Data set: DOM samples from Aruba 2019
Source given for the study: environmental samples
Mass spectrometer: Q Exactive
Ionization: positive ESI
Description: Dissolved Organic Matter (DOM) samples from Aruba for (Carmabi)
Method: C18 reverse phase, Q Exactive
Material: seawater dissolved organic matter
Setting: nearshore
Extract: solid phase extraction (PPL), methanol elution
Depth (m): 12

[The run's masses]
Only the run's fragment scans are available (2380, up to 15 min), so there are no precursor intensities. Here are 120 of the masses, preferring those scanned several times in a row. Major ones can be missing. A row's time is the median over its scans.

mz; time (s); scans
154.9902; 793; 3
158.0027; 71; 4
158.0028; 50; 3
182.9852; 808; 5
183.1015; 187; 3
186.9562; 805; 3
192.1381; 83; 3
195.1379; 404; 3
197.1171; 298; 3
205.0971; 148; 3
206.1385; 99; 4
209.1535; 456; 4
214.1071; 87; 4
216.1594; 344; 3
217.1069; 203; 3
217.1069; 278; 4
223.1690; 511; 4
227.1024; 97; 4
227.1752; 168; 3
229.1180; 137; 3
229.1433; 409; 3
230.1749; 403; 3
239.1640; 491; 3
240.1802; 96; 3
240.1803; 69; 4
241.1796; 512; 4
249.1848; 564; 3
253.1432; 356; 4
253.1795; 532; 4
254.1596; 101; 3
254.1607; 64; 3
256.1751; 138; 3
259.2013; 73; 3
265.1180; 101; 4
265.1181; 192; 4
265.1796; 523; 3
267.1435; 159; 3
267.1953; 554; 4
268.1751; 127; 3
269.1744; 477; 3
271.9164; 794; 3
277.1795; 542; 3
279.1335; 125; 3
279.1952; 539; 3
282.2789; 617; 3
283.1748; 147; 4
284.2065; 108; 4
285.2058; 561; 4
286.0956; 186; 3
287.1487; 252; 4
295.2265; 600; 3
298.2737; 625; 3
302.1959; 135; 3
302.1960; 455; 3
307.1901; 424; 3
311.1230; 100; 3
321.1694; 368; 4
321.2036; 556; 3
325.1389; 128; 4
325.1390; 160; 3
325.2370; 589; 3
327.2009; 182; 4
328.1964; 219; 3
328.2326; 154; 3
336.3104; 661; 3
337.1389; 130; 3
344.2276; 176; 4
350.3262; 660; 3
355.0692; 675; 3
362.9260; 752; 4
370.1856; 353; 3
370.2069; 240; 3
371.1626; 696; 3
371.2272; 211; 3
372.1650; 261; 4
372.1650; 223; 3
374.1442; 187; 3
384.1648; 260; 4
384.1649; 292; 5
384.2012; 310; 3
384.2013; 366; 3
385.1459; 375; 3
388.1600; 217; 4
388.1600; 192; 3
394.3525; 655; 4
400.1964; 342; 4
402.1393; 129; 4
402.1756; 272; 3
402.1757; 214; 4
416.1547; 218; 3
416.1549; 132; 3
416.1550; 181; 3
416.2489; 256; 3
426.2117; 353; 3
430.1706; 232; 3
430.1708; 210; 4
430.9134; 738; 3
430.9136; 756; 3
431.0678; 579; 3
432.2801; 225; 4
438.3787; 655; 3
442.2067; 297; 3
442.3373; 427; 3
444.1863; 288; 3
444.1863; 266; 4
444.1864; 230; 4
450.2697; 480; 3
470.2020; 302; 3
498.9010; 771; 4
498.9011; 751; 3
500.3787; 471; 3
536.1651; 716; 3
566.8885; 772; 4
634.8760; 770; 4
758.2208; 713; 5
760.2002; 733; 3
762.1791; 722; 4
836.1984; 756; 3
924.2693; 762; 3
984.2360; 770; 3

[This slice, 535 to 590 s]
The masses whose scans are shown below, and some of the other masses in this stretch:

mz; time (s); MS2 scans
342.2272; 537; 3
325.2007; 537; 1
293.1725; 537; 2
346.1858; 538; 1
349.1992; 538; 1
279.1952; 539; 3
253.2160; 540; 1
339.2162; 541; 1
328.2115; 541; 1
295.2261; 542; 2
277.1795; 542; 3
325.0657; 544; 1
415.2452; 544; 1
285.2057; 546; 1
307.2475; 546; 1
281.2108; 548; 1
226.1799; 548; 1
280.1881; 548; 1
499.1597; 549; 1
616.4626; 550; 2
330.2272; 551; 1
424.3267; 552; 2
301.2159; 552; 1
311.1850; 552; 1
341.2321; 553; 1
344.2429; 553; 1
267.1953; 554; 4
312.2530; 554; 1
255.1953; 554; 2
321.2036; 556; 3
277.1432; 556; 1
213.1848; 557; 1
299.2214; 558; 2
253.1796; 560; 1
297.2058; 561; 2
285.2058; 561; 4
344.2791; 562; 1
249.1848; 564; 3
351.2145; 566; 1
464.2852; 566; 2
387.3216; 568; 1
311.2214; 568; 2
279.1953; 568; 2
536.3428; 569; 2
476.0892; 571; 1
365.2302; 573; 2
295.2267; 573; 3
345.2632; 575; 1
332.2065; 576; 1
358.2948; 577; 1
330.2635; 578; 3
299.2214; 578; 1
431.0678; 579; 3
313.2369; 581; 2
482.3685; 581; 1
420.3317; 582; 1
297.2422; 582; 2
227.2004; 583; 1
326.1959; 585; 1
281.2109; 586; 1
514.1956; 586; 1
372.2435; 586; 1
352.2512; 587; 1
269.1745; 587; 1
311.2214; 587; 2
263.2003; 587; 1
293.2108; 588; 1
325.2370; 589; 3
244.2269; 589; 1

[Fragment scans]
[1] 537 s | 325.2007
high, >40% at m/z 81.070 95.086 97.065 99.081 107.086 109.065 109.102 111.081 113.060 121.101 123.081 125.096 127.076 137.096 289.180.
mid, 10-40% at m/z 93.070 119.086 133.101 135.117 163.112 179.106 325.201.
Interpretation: Assigned ions: 99.081 C6H11O+, 97.065 C6H9O+. Ion formula probably C18H29O5+.

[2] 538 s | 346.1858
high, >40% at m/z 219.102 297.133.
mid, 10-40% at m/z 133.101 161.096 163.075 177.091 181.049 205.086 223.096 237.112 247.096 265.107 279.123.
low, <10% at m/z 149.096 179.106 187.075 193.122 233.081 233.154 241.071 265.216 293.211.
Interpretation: Assigned product ions: 297.133 C15H21O6+, 237.112 C13H17O4+, 219.102 C13H15O3+. Likely formula C16H24O7 ([M+NH4]+, ion C16H28NO7+).

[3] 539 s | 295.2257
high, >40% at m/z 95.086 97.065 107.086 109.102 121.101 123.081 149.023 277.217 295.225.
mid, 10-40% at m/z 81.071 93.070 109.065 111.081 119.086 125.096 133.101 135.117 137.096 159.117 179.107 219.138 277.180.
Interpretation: Losses from the precursor: H2O to 277.217. Low-mass fragments fit 123.081 C8H11O+, 121.101 C9H13+, 109.102 C8H13+, 107.086 C8H11+, 95.086 C7H11+.

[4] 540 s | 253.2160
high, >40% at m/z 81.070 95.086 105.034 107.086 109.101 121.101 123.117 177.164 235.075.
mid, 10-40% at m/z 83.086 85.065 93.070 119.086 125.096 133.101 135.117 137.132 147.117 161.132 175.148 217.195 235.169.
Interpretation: Fragments: 109.101 C8H13+, 95.086 C7H11+. Ion formula C16H29O2+; adduct and structure open.

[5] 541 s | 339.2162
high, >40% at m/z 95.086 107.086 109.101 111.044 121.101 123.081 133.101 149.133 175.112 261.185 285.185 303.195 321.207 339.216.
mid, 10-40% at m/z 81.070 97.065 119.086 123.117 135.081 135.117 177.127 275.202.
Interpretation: Peaks explained: 321.207 C19H29O4+, 303.195 C19H27O3+, 109.101 C8H13+. Likely formula C19H30O5 ([M+H]+, ion C19H31O5+).

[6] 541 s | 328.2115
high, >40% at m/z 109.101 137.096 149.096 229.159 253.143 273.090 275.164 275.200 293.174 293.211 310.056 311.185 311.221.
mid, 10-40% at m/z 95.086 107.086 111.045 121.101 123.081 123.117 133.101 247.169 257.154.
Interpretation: Peaks explained: 311.185 C17H27O5+, 293.174 C17H25O4+, 275.164 C17H23O3+, 229.159 C16H21O+, 149.096 C10H13O+, 109.101 C8H13+. Likely formula C17H26O5 ([M+NH4]+, ion C17H30NO5+).

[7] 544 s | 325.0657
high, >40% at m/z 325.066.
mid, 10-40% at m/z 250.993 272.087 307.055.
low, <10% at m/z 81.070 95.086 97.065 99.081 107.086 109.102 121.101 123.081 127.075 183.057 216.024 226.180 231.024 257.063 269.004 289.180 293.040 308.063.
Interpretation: Fragments: 307.055 C16H16ClO2S+, 257.063 C15H13O2S+, 250.993 C12H8ClO2S+, 95.086 C7H11+. Likely formula C16H17ClO3S ([M+H]+, ion C16H18ClO3S+).

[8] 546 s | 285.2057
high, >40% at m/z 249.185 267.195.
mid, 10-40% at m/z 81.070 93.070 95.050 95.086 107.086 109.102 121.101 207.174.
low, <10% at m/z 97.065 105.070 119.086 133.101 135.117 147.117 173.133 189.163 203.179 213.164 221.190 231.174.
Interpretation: Fragments: 267.195 C16H27O3+, 249.185 C16H25O2+, 95.050 C6H7O+. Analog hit: FA 18:2;O3 | [M+H-H2O]+ | delta -26.0157 | -C2H2. Ion formula C16H29O4+. Treat the relationship as a lead only.

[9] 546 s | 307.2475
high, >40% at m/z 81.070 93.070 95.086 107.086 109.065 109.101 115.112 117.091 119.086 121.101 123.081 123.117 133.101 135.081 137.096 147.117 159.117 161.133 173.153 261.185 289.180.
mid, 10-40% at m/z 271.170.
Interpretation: Peaks explained: 173.153 C10H21O2+, 117.091 C6H13O2+, 109.101 C8H13+, 107.086 C8H11+, 95.086 C7H11+, 81.070 C6H9+. Likely formula C16H34O5 ([M+H]+, ion C16H35O5+). Likely class: Organooxygen compounds.
Structure candidates for C16H34O5 [M+H]+, most likely first: CCCCOCC(C)OCC(C)OCC(C)OCC(C)O 9% | 2-[2-[2-(2-butoxypropoxy)propoxy]propoxy]propan-1-ol, CCCCOC(C)COC(C)COC(C)COC(C)CO 3% | other 88%

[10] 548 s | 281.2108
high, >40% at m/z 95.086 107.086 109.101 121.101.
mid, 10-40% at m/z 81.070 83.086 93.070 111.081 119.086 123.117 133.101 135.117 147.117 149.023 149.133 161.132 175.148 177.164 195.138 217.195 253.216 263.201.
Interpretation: Fragments: 109.101 C8H13+, 95.086 C7H11+. Ion formula C17H29O3+; adduct and structure open.

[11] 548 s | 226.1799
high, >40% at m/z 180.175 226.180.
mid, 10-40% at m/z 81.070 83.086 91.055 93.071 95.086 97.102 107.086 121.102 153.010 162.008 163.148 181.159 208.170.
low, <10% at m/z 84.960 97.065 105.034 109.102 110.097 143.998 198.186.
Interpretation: Assigned product ions: 180.175 C12H22N+, 163.148 C12H19+, 91.055 C7H7+, 81.070 C6H9+. Ion formula C13H24NO2+; adduct and structure open.
Structure candidates, most likely first: 13-amino-13-oxotridecanoic acid, NC(=O)CCCCCCCCCCCC(=O)O as [M+H-H2O]+ (in silico) 7% | 12-cyanododecanoic acid, N#CCCCCCCCCCCCC(=O)O as [M+H]+ 4% | other 89%

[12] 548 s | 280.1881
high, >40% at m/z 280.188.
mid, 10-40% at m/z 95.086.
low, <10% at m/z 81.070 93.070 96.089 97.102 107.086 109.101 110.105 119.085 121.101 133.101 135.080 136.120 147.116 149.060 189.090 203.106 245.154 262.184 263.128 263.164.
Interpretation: Likely formula C14H27NO3 ([M+Na]+, ion C14H27NNaO3+). Likely class: Fatty Acyls. Another ion of the same compound would help confirm this.

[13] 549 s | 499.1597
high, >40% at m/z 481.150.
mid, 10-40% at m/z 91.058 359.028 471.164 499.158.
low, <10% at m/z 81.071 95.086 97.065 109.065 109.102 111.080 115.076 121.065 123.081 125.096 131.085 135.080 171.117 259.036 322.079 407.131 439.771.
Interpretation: Losses from the precursor: H2O to 481.150. Low-mass fragments fit 123.081 C8H11O+.

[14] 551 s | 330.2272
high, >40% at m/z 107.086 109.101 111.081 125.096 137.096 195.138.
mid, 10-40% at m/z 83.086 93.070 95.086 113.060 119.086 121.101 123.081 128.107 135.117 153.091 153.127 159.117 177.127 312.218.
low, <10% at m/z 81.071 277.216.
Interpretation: Fragment formulas: 137.096 C9H13O+, 125.096 C8H13O+. Ion formula C17H32NO5+; adduct and structure open.

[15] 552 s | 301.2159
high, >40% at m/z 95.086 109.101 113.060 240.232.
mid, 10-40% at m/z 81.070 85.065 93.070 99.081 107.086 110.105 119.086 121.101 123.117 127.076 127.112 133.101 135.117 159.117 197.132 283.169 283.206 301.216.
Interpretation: Assigned product ions: 113.060 C6H9O2+, 109.101 C8H13+, 95.086 C7H11+. Ion formula C20H29O2+; adduct and structure open.

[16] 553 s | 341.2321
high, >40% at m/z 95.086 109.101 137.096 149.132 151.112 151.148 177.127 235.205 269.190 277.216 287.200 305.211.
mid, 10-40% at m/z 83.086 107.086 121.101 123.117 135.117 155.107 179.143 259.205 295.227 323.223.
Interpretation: Peaks explained: 305.211 C19H29O3+, 287.200 C19H27O2+, 109.101 C8H13+. Ion formula C19H33O5+; adduct and structure open.

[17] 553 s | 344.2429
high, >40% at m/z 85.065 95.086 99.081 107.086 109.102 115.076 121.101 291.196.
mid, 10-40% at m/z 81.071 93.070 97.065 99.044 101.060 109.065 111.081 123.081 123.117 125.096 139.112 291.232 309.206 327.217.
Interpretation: Fragment formulas: 291.196 C18H27O3+, 121.101 C9H13+, 115.076 C6H11O2+, 99.081 C6H11O+. Ion formula C18H34NO5+; adduct and structure open.

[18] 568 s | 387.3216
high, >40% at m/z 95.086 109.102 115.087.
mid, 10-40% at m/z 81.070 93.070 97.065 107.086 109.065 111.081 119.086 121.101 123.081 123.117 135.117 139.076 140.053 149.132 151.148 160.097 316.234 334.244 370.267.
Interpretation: Ion formula probably C21H43N2O4+. This spectrum alone may not be enough to confirm it.

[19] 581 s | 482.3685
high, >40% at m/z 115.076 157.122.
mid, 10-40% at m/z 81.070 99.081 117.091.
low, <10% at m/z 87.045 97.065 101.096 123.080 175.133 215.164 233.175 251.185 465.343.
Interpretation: Fragments: 157.122 C9H17O2+, 117.091 C6H13O2+, 115.076 C6H11O2+, 99.081 C6H11O+. Likely formula C24H48O8 ([M+NH4]+, ion C24H52NO8+).
Structure candidates for C24H48O8 [M+NH4]+, most likely first: C=CCOCC(C)OCC(C)OCC(C)OCC(C)OCC(C)OCC(C)OCC(C)O (in silico) 16% | 1,5,9,13,17,21,25,29-octaoxacyclodotriacontane, C1COCCCOCCCOCCCOCCCOCCCOCCCOCCCOC1 5% | CCC(C)(C)C(=O)OCCCOCCCOCCCOCCCOCCCOCCCO 5% | other 74%

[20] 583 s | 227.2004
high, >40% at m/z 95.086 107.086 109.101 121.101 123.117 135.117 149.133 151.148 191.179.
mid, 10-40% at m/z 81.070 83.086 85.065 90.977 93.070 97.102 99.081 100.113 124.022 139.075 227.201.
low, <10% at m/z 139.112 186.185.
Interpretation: Assigned ions: 109.101 C8H13+, 95.086 C7H11+. Ion formula C14H27O2+; adduct and structure open.

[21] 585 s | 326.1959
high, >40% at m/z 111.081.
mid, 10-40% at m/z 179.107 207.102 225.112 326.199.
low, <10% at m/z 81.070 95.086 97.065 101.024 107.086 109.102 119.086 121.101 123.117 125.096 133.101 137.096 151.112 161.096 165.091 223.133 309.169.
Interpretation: Assigned product ions: 207.102 C12H15O3+, 179.107 C11H15O2+, 111.081 C7H11O+. Ion formula probably C17H28NO5+.

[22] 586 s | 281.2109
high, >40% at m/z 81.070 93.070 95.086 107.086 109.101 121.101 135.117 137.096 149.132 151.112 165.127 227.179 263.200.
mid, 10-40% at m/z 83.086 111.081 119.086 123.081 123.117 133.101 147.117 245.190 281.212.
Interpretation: Fragments: 109.101 C8H13+, 95.086 C7H11+. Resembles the [M+H-2H2O]+ spectrum of FA 18:2;O3 (m/z 293.2111); the precursor differs by -C. That gives C17H29O3+. The link is tentative.

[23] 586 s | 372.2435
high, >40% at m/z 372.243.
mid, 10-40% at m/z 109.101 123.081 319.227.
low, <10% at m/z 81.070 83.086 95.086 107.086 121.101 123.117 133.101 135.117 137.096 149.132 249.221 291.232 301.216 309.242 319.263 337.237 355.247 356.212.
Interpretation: Low-mass fragments fit 123.117 C9H15+, 123.081 C8H11O+, 121.101 C9H13+, 109.101 C8H13+, 95.086 C7H11+.

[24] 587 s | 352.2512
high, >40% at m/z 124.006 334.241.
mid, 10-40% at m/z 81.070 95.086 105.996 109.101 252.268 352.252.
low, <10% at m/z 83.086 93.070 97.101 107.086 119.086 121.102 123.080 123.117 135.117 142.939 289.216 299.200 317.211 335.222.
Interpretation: Assigned ions: 334.241 C17H36NO3S+, 124.006 C2H6NO3S+, 95.086 C7H11+. Likely formula C17H37NO4S ([M+H]+, ion C17H38NO4S+). Likely class: Organic sulfonic acids and derivatives.

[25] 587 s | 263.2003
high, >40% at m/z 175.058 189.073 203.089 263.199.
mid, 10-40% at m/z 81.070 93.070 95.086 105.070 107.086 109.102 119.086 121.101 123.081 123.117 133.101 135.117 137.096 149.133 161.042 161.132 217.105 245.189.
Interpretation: Peaks explained: 121.101 C9H13+, 109.102 C8H13+, 95.086 C7H11+, 81.070 C6H9+. Ion formula probably C17H27O2+.

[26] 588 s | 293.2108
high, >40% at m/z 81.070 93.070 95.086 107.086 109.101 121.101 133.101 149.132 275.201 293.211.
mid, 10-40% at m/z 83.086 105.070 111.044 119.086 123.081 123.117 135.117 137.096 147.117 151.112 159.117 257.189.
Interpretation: Assigned product ions: 275.201 C18H27O2+, 109.101 C8H13+, 95.086 C7H11+. Ion formula C18H29O3+; adduct and structure open.

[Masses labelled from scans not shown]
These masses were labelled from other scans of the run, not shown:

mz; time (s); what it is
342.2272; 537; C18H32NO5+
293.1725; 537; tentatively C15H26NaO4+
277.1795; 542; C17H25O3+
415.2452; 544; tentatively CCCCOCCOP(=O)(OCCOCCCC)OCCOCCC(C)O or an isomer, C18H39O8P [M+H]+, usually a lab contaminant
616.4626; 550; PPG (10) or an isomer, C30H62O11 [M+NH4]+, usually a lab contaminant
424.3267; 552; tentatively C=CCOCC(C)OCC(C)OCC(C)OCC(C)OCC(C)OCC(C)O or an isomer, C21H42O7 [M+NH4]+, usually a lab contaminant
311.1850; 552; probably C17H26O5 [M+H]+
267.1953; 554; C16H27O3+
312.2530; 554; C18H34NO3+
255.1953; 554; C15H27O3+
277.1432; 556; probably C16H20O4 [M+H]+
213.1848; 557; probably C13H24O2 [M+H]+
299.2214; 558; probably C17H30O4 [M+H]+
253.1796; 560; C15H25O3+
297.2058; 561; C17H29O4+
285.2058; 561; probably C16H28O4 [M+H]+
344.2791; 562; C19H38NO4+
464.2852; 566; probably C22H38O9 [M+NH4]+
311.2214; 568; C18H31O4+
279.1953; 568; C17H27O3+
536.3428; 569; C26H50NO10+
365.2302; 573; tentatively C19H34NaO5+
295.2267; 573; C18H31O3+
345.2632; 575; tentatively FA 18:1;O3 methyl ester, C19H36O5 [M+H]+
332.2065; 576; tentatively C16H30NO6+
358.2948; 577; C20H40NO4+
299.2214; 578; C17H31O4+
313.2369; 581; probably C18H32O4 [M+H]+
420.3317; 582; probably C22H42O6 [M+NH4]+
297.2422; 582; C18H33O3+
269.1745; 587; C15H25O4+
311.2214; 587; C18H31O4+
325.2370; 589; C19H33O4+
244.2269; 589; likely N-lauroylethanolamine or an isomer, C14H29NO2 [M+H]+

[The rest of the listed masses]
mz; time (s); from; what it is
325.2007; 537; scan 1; tentatively C18H29O5+
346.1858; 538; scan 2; probably C16H24O7 [M+NH4]+
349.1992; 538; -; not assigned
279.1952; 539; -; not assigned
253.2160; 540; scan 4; C16H29O2+
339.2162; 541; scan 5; probably C19H30O5 [M+H]+
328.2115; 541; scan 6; probably C17H26O5 [M+NH4]+
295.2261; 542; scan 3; not assigned
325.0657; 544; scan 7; probably C16H17ClO3S [M+H]+
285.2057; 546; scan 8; C16H29O4+
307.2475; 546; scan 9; probably C16H34O5 [M+H]+
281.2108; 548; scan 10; C17H29O3+
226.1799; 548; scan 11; C13H24NO2+
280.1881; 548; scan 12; probably C14H27NO3 [M+Na]+
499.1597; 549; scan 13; not assigned
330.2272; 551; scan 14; C17H32NO5+
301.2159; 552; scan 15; C20H29O2+
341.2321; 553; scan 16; C19H33O5+
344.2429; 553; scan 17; C18H34NO5+
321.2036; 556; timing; probably [M+Na]+ of the molecule that gives 299.2214 (C17H30O4)
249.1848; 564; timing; probably [M+H-2H2O]+ of the molecule that gives 285.2058 (C16H28O4)
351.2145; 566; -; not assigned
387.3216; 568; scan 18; tentatively C21H43N2O4+
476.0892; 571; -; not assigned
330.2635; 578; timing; probably [M+NH4]+ of the molecule that gives 313.2369 (C18H32O4)
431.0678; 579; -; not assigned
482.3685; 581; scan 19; probably C24H48O8 [M+NH4]+
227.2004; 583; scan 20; C14H27O2+
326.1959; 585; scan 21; tentatively C17H28NO5+
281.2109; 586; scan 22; C17H29O3+
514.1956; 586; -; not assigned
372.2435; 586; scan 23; not assigned
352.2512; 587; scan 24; probably C17H37NO4S [M+H]+
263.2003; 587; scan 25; tentatively C17H27O2+
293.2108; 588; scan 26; C18H29O3+

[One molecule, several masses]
- At 558 s, 2 masses probably come from one molecule, C17H30O4: 299.2214 [M+H]+ and 321.2036 [M+Na]+.
- At 561 s, 2 masses probably come from one molecule, C16H28O4: 285.2058 [M+H]+ and 249.1848 [M+H-2H2O]+.
- At 581 s, 2 masses probably come from one molecule, C18H32O4: 313.2369 [M+H]+ and 330.2635 [M+NH4]+.